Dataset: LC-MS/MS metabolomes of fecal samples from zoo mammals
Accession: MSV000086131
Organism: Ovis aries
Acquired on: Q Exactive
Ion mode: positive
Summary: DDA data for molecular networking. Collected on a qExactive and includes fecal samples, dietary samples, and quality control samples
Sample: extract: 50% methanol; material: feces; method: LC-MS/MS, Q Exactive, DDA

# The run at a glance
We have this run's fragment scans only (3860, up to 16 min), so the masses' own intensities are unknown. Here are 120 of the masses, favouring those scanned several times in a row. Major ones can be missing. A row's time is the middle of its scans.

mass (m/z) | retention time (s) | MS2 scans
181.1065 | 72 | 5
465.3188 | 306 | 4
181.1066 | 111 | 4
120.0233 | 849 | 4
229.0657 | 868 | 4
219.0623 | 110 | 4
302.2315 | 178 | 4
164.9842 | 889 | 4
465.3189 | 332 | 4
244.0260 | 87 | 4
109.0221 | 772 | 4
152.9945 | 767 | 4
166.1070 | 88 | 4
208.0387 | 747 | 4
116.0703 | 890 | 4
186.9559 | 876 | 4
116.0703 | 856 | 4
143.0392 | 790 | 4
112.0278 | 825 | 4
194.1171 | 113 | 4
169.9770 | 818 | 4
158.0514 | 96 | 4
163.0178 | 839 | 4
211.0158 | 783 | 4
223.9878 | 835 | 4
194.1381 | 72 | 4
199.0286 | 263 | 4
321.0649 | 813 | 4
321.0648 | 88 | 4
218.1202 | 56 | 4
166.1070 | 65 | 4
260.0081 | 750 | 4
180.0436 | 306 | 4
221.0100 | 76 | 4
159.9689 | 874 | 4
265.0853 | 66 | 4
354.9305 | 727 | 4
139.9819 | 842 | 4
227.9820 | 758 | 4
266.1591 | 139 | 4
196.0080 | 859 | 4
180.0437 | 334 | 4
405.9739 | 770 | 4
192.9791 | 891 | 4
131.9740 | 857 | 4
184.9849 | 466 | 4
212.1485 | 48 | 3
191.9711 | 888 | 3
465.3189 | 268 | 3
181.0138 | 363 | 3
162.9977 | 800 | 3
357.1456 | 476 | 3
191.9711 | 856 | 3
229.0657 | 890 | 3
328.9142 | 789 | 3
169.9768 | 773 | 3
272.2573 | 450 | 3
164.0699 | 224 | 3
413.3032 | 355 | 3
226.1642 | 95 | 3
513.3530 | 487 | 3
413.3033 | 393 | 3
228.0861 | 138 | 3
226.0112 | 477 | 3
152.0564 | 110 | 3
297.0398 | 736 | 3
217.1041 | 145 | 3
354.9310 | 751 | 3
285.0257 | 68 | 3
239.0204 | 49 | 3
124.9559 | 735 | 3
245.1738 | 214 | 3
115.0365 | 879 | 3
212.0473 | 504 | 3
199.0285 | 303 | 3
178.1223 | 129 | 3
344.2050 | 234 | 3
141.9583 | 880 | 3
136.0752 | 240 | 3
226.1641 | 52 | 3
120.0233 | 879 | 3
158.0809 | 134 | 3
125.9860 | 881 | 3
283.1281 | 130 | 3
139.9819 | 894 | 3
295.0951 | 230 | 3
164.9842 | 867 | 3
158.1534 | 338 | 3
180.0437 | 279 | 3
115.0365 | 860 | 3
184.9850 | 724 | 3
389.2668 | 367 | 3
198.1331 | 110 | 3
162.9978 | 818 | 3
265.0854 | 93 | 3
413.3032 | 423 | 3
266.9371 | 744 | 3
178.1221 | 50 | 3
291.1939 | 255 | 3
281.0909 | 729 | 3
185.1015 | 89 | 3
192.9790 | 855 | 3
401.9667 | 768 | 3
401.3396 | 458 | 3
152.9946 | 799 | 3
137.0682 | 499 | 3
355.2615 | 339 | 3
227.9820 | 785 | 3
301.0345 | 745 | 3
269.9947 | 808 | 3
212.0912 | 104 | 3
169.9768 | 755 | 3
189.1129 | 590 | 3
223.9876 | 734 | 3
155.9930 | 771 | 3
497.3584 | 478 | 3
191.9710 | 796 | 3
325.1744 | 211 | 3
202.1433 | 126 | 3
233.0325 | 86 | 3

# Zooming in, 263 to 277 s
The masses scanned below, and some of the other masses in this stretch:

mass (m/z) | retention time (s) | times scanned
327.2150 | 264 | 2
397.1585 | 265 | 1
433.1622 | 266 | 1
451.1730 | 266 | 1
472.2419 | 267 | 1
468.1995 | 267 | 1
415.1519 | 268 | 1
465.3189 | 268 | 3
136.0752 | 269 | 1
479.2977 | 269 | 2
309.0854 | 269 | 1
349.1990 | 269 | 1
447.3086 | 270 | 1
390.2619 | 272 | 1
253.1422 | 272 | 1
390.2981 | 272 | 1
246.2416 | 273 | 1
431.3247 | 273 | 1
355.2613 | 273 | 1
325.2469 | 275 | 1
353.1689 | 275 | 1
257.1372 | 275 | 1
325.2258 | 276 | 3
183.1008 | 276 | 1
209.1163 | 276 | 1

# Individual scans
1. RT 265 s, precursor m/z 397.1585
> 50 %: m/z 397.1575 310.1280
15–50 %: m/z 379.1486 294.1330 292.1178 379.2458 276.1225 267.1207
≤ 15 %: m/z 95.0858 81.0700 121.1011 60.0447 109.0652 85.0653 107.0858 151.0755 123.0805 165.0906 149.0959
Neutral losses: H2O to 379.1486. Formula candidates: C18H25N2O8+, score 0.89. If right, neutral C18H24N2O8, [M+H]+. Assuming C18H25N2O8+: fragments: 379.1486 C18H23N2O7+, 310.1280 C15H20NO6+, 294.1330 C15H20NO5+, 292.1178 C15H18NO5+, 276.1225 C15H18NO4+, 165.0906 C10H13O2+, 151.0755 C9H11O2+, 149.0959 C10H13O+, 123.0805 C8H11O+, 121.1011 C9H13+, 109.0652 C7H9O+, 107.0858 C8H11+, 95.0858 C7H11+, 85.0653 C5H9O+, 81.0700 C6H9+, 60.0447 C2H6NO+. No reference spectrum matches.

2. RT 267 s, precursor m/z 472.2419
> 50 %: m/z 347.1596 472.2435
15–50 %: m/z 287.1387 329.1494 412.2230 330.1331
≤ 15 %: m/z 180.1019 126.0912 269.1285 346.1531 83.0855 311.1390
C25H34N3O6+; most likely C25H33N3O6 as [M+H]+. No structure assigned. Estimated probability 0.90. Likely class: Tetrapyrroles and derivatives.
Annotated peaks: 83.0855 C6H11+; 126.0912 C7H12NO+; 180.1019 C10H14NO2+; 269.1285 C16H17N2O2+; 287.1387 C16H19N2O3+ (loss of C9H15NO3); 311.1390 C18H19N2O3+ (loss of C7H15NO3); 329.1494 C18H21N2O4+ (loss of C7H13NO2); 330.1331 C18H20NO5+ (loss of C7H14N2O); 347.1596 C18H23N2O5+ (loss of C7H11NO); 412.2230 C23H30N3O4+ (loss of C2H4O2); 472.2435 precursor

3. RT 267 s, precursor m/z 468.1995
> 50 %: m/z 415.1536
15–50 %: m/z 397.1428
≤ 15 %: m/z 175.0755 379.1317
Best formula C26H29NO7 as [M+H]+; not identified further.
Annotated peaks: 175.0755 C11H11O2+; 379.1317 C26H19O3+; 397.1428 C26H21O4+; 415.1536 C26H23O5+ (loss of 2 H2O + NH3)

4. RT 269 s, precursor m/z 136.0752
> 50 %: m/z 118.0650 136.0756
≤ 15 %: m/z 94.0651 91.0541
Composition C8H10NO+; not identified further. Estimated probability 1.00.
Annotated peaks: 91.0541 C7H7+ (loss of CH3NO); 94.0651 C6H8N+ (loss of C2H2O); 118.0650 C8H8N+ (loss of H2O); 136.0756 precursor

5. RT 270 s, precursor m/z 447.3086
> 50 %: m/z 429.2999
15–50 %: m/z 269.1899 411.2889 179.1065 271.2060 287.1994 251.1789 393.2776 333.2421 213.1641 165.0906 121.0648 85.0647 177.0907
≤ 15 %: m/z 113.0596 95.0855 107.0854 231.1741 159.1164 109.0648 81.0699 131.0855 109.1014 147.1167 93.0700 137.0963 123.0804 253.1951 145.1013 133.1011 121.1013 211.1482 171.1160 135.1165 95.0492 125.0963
Composition C27H43O5+; not identified further. Estimated probability 0.98.
Annotated peaks: 81.0699 C6H9+; 85.0647 C5H9O+; 93.0700 C7H9+; 95.0492 C6H7O+; 95.0855 C7H11+; 107.0854 C8H11+; 109.0648 C7H9O+; 109.1014 C8H13+; 113.0596 C6H9O2+; 121.0648 C8H9O+; 121.1013 C9H13+; 123.0804 C8H11O+; 125.0963 C8H13O+; 131.0855 C10H11+; 133.1011 C10H13+; 135.1165 C10H15+; 137.0963 C9H13O+; 145.1013 C11H13+; 147.1167 C11H15+; 159.1164 C12H15+; 165.0906 C10H13O2+; 171.1160 C13H15+; 177.0907 C11H13O2+; 179.1065 C11H15O2+; 211.1482 C16H19+; 213.1641 C16H21+; 231.1741 C16H23O+; 253.1951 C19H25+ (loss of C8H18O5); 269.1899 C19H25O+ (loss of C8H18O4); 271.2060 C19H27O+ (loss of C8H16O4); 287.1994 C19H27O2+ (loss of C8H16O3); 333.2421 C21H33O3+ (loss of C6H10O2); 393.2776 C27H37O2+ (loss of 3 H2O); 411.2889 C27H39O3+ (loss of 2 H2O); 429.2999 C27H41O4+ (loss of H2O)

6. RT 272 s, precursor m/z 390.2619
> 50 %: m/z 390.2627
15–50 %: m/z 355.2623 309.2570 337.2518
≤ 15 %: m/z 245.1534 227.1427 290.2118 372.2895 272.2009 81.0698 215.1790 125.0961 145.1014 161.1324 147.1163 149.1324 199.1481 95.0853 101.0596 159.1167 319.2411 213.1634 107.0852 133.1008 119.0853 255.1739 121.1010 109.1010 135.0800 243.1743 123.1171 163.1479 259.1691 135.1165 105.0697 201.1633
Ion formula probably C23H36NO4+. Estimated probability 0.57.
Annotated peaks: 81.0698 C6H9+; 95.0853 C7H11+; 101.0596 C5H9O2+; 105.0697 C8H9+; 107.0852 C8H11+; 109.1010 C8H13+; 119.0853 C9H11+; 121.1010 C9H13+; 123.1171 C9H15+; 125.0961 C8H13O+; 133.1008 C10H13+; 135.0800 C9H11O+; 135.1165 C10H15+; 145.1014 C11H13+; 147.1163 C11H15+; 149.1324 C11H17+; 159.1167 C12H15+; 161.1324 C12H17+; 163.1479 C12H19+; 199.1481 C15H19+ (loss of C8H17NO4); 201.1633 C15H21+ (loss of C8H15NO4); 213.1634 C16H21+ (loss of C7H15NO4); 215.1790 C16H23+ (loss of C7H13NO4); 227.1427 C16H19O+ (loss of C7H17NO3); 243.1743 C17H23O+ (loss of C6H13NO3); 245.1534 C16H21O2+ (loss of C7H15NO2); 255.1739 C18H23O+ (loss of C5H13NO3); 259.1691 C17H23O2+ (loss of C6H13NO2); 272.2009 C18H26NO+ (loss of C5H10O3); 290.2118 C18H28NO2+ (loss of C5H8O2); 390.2627 precursor

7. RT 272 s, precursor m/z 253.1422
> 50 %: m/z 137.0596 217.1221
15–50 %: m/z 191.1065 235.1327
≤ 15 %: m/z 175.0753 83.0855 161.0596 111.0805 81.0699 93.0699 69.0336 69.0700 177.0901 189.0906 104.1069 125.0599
C14H21O4+; most likely C14H20O4 as [M+H]+. No structure assigned. A better scan would help confirm this. Estimated probability 0.85.
Annotated peaks: 69.0336 C4H5O+ (loss of C10H16O3); 69.0700 C5H9+ (loss of C9H12O4); 81.0699 C6H9+ (loss of C8H12O4); 83.0855 C6H11+ (loss of C8H10O4); 93.0699 C7H9+ (loss of C7H12O4); 111.0805 C7H11O+ (loss of C7H10O3); 125.0599 C7H9O2+ (loss of C7H12O2); 137.0596 C8H9O2+ (loss of C6H12O2); 175.0753 C11H11O2+; 177.0901 C11H13O2+ (loss of C3H8O2); 189.0906 C12H13O2+; 191.1065 C12H15O2+ (loss of C2H6O2); 217.1221 C14H17O2+ (loss of 2 H2O); 235.1327 C14H19O3+ (loss of H2O)

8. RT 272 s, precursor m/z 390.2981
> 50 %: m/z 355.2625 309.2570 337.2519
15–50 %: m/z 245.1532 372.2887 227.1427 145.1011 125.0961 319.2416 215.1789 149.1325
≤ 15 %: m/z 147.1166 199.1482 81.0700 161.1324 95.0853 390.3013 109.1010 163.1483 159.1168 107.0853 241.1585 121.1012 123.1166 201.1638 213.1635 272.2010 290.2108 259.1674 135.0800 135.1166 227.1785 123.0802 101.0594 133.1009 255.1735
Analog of 12-Ketolithocholic acid (CC(CCC(=O)O)C1CCC2C3CCC4CC(O)CCC4(C)C3CC(=O)C12C); mass difference -0.9840, +HN -O. 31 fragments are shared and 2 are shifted. So [M+H]+ of C24H39NO3. Likely change: O replaced by NH (such as acid to amide). The formula is firmer than the structure.
Annotated peaks: 81.0700 C6H9+; 95.0853 C7H11+; 107.0853 C8H11+; 109.1010 C8H13+; 121.1012 C9H13+; 133.1009 C10H13+; 135.1166 C10H15+; 145.1011 C11H13+; 147.1166 C11H15+; 149.1325 C11H17+; 159.1168 C12H15+; 161.1324 C12H17+; 163.1483 C12H19+; 199.1482 C15H19+ (loss of C9H21NO3); 201.1638 C15H21+ (loss of C9H19NO3); 213.1635 C16H21+ (loss of C8H19NO3); 215.1789 C16H23+ (loss of C8H17NO3); 227.1785 C17H23+ (loss of C7H17NO3); 245.1532 C16H21O2+ (loss of C8H19NO); 272.2010 C18H26NO+ (loss of C6H14O2); 309.2570 C23H33+; 319.2416 C24H31+; 337.2519 C24H33O+ (loss of 2 H2O + NH3); 355.2625 C24H35O2+ (loss of H2O + NH3); 372.2887 C24H38NO2+ (loss of H2O); 390.3013 precursor

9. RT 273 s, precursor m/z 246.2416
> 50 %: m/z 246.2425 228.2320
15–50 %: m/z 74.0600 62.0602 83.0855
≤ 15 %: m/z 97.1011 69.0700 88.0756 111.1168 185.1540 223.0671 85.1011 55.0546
Level 3: related to the [M+H]+ ion of N-(10-hydroxy-10-methylundecyl)acetamide, CC(=O)NCCCCCCCCCC(C)(C)O, with +H2 (+2.0157 Da). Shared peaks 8, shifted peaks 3. That gives C14H31NO2 ([M+H]+). The formula is firmer than the structure.
Annotated peaks: 55.0546 C4H7+; 62.0602 C2H8NO+ (loss of C12H24O); 69.0700 C5H9+; 74.0600 C3H8NO+ (loss of C11H24O); 83.0855 C6H11+; 85.1011 C6H13+ (loss of C8H19NO2); 97.1011 C7H13+; 111.1168 C8H15+; 228.2320 C14H30NO+ (loss of H2O); 246.2425 precursor

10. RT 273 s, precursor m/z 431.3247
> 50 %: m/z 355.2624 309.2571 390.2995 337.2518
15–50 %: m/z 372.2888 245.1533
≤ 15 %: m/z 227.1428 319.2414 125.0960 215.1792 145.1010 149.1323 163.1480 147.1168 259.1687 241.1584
Composition C26H43N2O3+; not identified further. Another ion of the same compound would help confirm this. Estimated probability 0.93.
Annotated peaks: 125.0960 C8H13O+; 145.1010 C11H13+; 147.1168 C11H15+; 149.1323 C11H17+; 163.1480 C12H19+; 215.1792 C16H23+; 227.1428 C16H19O+; 241.1584 C17H21O+ (loss of C9H22N2O2); 245.1533 C16H21O2+ (loss of C10H22N2O); 259.1687 C17H23O2+ (loss of C9H20N2O); 309.2571 C23H33+ (loss of C3H10N2O3); 319.2414 C24H31+; 337.2518 C24H33O+; 355.2624 C24H35O2+ (loss of C2H8N2O); 372.2888 C24H38NO2+ (loss of C2H5NO); 390.2995 C24H40NO3+ (loss of C2H3N)

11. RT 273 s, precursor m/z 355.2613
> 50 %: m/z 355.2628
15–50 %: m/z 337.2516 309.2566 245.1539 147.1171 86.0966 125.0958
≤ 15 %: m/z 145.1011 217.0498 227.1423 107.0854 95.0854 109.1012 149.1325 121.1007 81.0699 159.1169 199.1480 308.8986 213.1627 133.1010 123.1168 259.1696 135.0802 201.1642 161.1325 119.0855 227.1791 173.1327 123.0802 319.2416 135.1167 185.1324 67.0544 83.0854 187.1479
Neutral losses: H2O to 337.2516, 2 H2O to 319.2416, CH2O2 to 309.2566. By mass alone: 173.1327 C13H17+, 161.1325 C12H17+, 159.1169 C12H15+, 149.1325 C11H17+, 147.1171 C11H15+, 145.1011 C11H13+, 135.1167 C10H15+, 135.0802 C9H11O+, 133.1010 C10H13+, 125.0958 C8H13O+, 123.1168 C9H15+, 123.0802 C8H11O+, 121.1007 C9H13+, 119.0855 C9H11+, 109.1012 C8H13+, 107.0854 C8H11+, 95.0854 C7H11+, 86.0966 C5H12N+, 83.0854 C6H11+, 81.0699 C6H9+, 67.0544 C5H7+. Commonly read as 86.0966 (leucine or isoleucine immonium), though other structures fit. No confident formula. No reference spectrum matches.

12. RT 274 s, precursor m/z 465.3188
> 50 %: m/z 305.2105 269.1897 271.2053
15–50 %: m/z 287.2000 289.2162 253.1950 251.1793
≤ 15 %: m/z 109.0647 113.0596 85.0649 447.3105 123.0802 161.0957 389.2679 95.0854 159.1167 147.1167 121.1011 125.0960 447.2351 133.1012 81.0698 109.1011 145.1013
Composition C27H45O6+; not identified further. Estimated probability 0.99. Likely class: Steroids and steroid derivatives.
Annotated peaks: 81.0698 C6H9+; 85.0649 C5H9O+; 95.0854 C7H11+; 109.0647 C7H9O+; 109.1011 C8H13+; 113.0596 C6H9O2+; 121.1011 C9H13+; 123.0802 C8H11O+; 125.0960 C8H13O+; 133.1012 C10H13+; 145.1013 C11H13+; 147.1167 C11H15+; 159.1167 C12H15+; 161.0957 C11H13O+; 251.1793 C19H23+; 253.1950 C19H25+; 271.2053 C19H27O+ (loss of C8H18O5); 287.2000 C19H27O2+ (loss of C8H18O4); 289.2162 C19H29O2+ (loss of C8H16O4); 305.2105 C19H29O3+ (loss of C8H16O3); 389.2679 C24H37O4+ (loss of C3H8O2); 447.3105 C27H43O5+ (loss of H2O)

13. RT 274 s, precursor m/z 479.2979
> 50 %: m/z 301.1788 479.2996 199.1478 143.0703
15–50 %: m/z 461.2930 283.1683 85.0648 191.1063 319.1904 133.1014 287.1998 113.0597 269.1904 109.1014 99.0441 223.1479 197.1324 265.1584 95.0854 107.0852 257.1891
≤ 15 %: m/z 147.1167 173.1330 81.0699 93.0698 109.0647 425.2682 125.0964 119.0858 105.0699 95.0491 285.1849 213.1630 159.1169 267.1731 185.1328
Composition C27H43O7+; not identified further. Estimated probability 0.99.
Annotated peaks: 81.0699 C6H9+; 85.0648 C5H9O+; 93.0698 C7H9+; 95.0491 C6H7O+; 95.0854 C7H11+; 99.0441 C5H7O2+; 105.0699 C8H9+; 107.0852 C8H11+; 109.0647 C7H9O+; 109.1014 C8H13+; 113.0597 C6H9O2+; 119.0858 C9H11+; 125.0964 C8H13O+; 133.1014 C10H13+; 143.0703 C7H11O3+; 147.1167 C11H15+; 159.1169 C12H15+; 173.1330 C13H17+; 185.1328 C14H17+; 191.1063 C12H15O2+; 197.1324 C15H17+; 199.1478 C15H19+; 213.1630 C16H21+; 223.1479 C17H19+; 257.1891 C18H25O+; 269.1904 C19H25O+; 285.1849 C19H25O2+ (loss of C8H18O5); 287.1998 C19H27O2+ (loss of C8H16O5); 301.1788 C19H25O3+ (loss of C8H18O4); 319.1904 C19H27O4+ (loss of C8H16O3); 425.2682 C27H37O4+ (loss of 3 H2O); 479.2996 precursor

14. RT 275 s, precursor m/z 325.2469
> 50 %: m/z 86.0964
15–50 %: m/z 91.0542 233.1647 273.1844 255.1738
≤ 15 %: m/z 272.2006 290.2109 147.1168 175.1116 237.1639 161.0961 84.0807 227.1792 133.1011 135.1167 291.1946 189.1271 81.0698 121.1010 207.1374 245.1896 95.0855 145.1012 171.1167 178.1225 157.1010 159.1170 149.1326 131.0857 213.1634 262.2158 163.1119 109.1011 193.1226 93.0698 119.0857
Neutral losses: H2O + NH3 to 290.2109. By mass alone: 149.1326 C11H17+, 147.1168 C11H15+, 135.1167 C10H15+, 133.1011 C10H13+, 121.1010 C9H13+, 95.0855 C7H11+, 91.0542 C7H7+, 86.0964 C5H12N+, 84.0807 C5H10N+, 81.0698 C6H9+. Commonly read as 91.0542 (benzyl or tropylium), 86.0964 (leucine or isoleucine immonium), though other structures fit. Formula candidates: C18H33N2O3+, score 0.11. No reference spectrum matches.

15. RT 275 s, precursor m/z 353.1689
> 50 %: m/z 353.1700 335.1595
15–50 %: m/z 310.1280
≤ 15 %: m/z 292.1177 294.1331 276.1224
Ion formula probably C17H25N2O6+. Estimated probability 0.86.
Annotated peaks: 276.1224 C15H18NO4+ (loss of C2H7NO2); 292.1177 C15H18NO5+ (loss of C2H7NO); 294.1331 C15H20NO5+ (loss of C2H5NO); 310.1280 C15H20NO6+ (loss of C2H5N); 335.1595 C17H23N2O5+ (loss of H2O); 353.1700 precursor

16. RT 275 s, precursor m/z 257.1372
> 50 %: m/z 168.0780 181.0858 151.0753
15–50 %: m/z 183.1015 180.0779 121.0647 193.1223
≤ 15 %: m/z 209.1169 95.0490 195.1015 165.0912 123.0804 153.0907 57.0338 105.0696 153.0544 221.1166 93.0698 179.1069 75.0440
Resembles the [M+H]+ spectrum of Guaifenesin (COc1ccccc1OCC(O)CO, m/z 199.0965); the precursor differs by +C3H6O. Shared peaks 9, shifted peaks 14. Ion C13H21O5+, neutral C13H20O5. The scaffold is a hypothesis.
Annotated peaks: 57.0338 C3H5O+; 75.0440 C3H7O2+ (loss of C10H14O3); 93.0698 C7H9+ (loss of C6H12O5); 95.0490 C6H7O+ (loss of C7H14O4); 105.0696 C8H9+ (loss of C5H12O5); 121.0647 C8H9O+ (loss of C5H12O4); 123.0804 C8H11O+ (loss of C5H10O4); 151.0753 C9H11O2+ (loss of C4H10O3); 153.0907 C9H13O2+ (loss of C4H8O3); 165.0912 C10H13O2+ (loss of C3H8O3); 168.0780 C9H12O3+•; 179.1069 C11H15O2+ (loss of C2H6O3); 180.0779 C10H12O3+•; 181.0858 C10H13O3+ (loss of C3H8O2); 183.1015 C10H15O3+ (loss of C3H6O2); 193.1223 C12H17O2+ (loss of CH2O2 + H2O); 195.1015 C11H15O3+ (loss of C2H6O2); 209.1169 C12H17O3+ (loss of CH4O2); 221.1166 C13H17O3+ (loss of 2 H2O)

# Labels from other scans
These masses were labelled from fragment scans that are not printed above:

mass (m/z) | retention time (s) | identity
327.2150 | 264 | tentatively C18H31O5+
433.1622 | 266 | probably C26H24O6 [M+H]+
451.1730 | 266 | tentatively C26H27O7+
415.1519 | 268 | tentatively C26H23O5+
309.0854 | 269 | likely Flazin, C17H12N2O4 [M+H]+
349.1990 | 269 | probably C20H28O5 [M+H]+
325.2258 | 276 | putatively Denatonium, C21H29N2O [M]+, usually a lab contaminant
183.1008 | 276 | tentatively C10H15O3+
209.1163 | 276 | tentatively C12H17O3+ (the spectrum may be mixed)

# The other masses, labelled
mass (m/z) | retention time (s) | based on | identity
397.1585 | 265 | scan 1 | unlabelled
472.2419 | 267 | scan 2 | probably C25H33N3O6 [M+H]+
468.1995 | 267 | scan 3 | probably C26H29NO7 [M+H]+
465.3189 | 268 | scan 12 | C27H45O6+
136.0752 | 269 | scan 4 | C8H10NO+
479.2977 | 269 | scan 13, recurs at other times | C27H43O7+ (perhaps background, or a peak's tail)
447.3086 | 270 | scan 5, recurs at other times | C27H43O5+ (perhaps background, or a peak's tail)
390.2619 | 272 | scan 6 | tentatively C23H36NO4+
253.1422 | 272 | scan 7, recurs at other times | probably C14H20O4 [M+H]+ (perhaps background, or a peak's tail)
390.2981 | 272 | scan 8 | probably C24H39NO3 [M+H]+
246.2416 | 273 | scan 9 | probably C14H31NO2 [M+H]+
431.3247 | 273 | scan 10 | probably C26H43N2O3+
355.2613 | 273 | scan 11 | unlabelled
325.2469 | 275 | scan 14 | unlabelled
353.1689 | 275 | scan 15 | tentatively C17H25N2O6+
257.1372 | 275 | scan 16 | probably C13H20O5 [M+H]+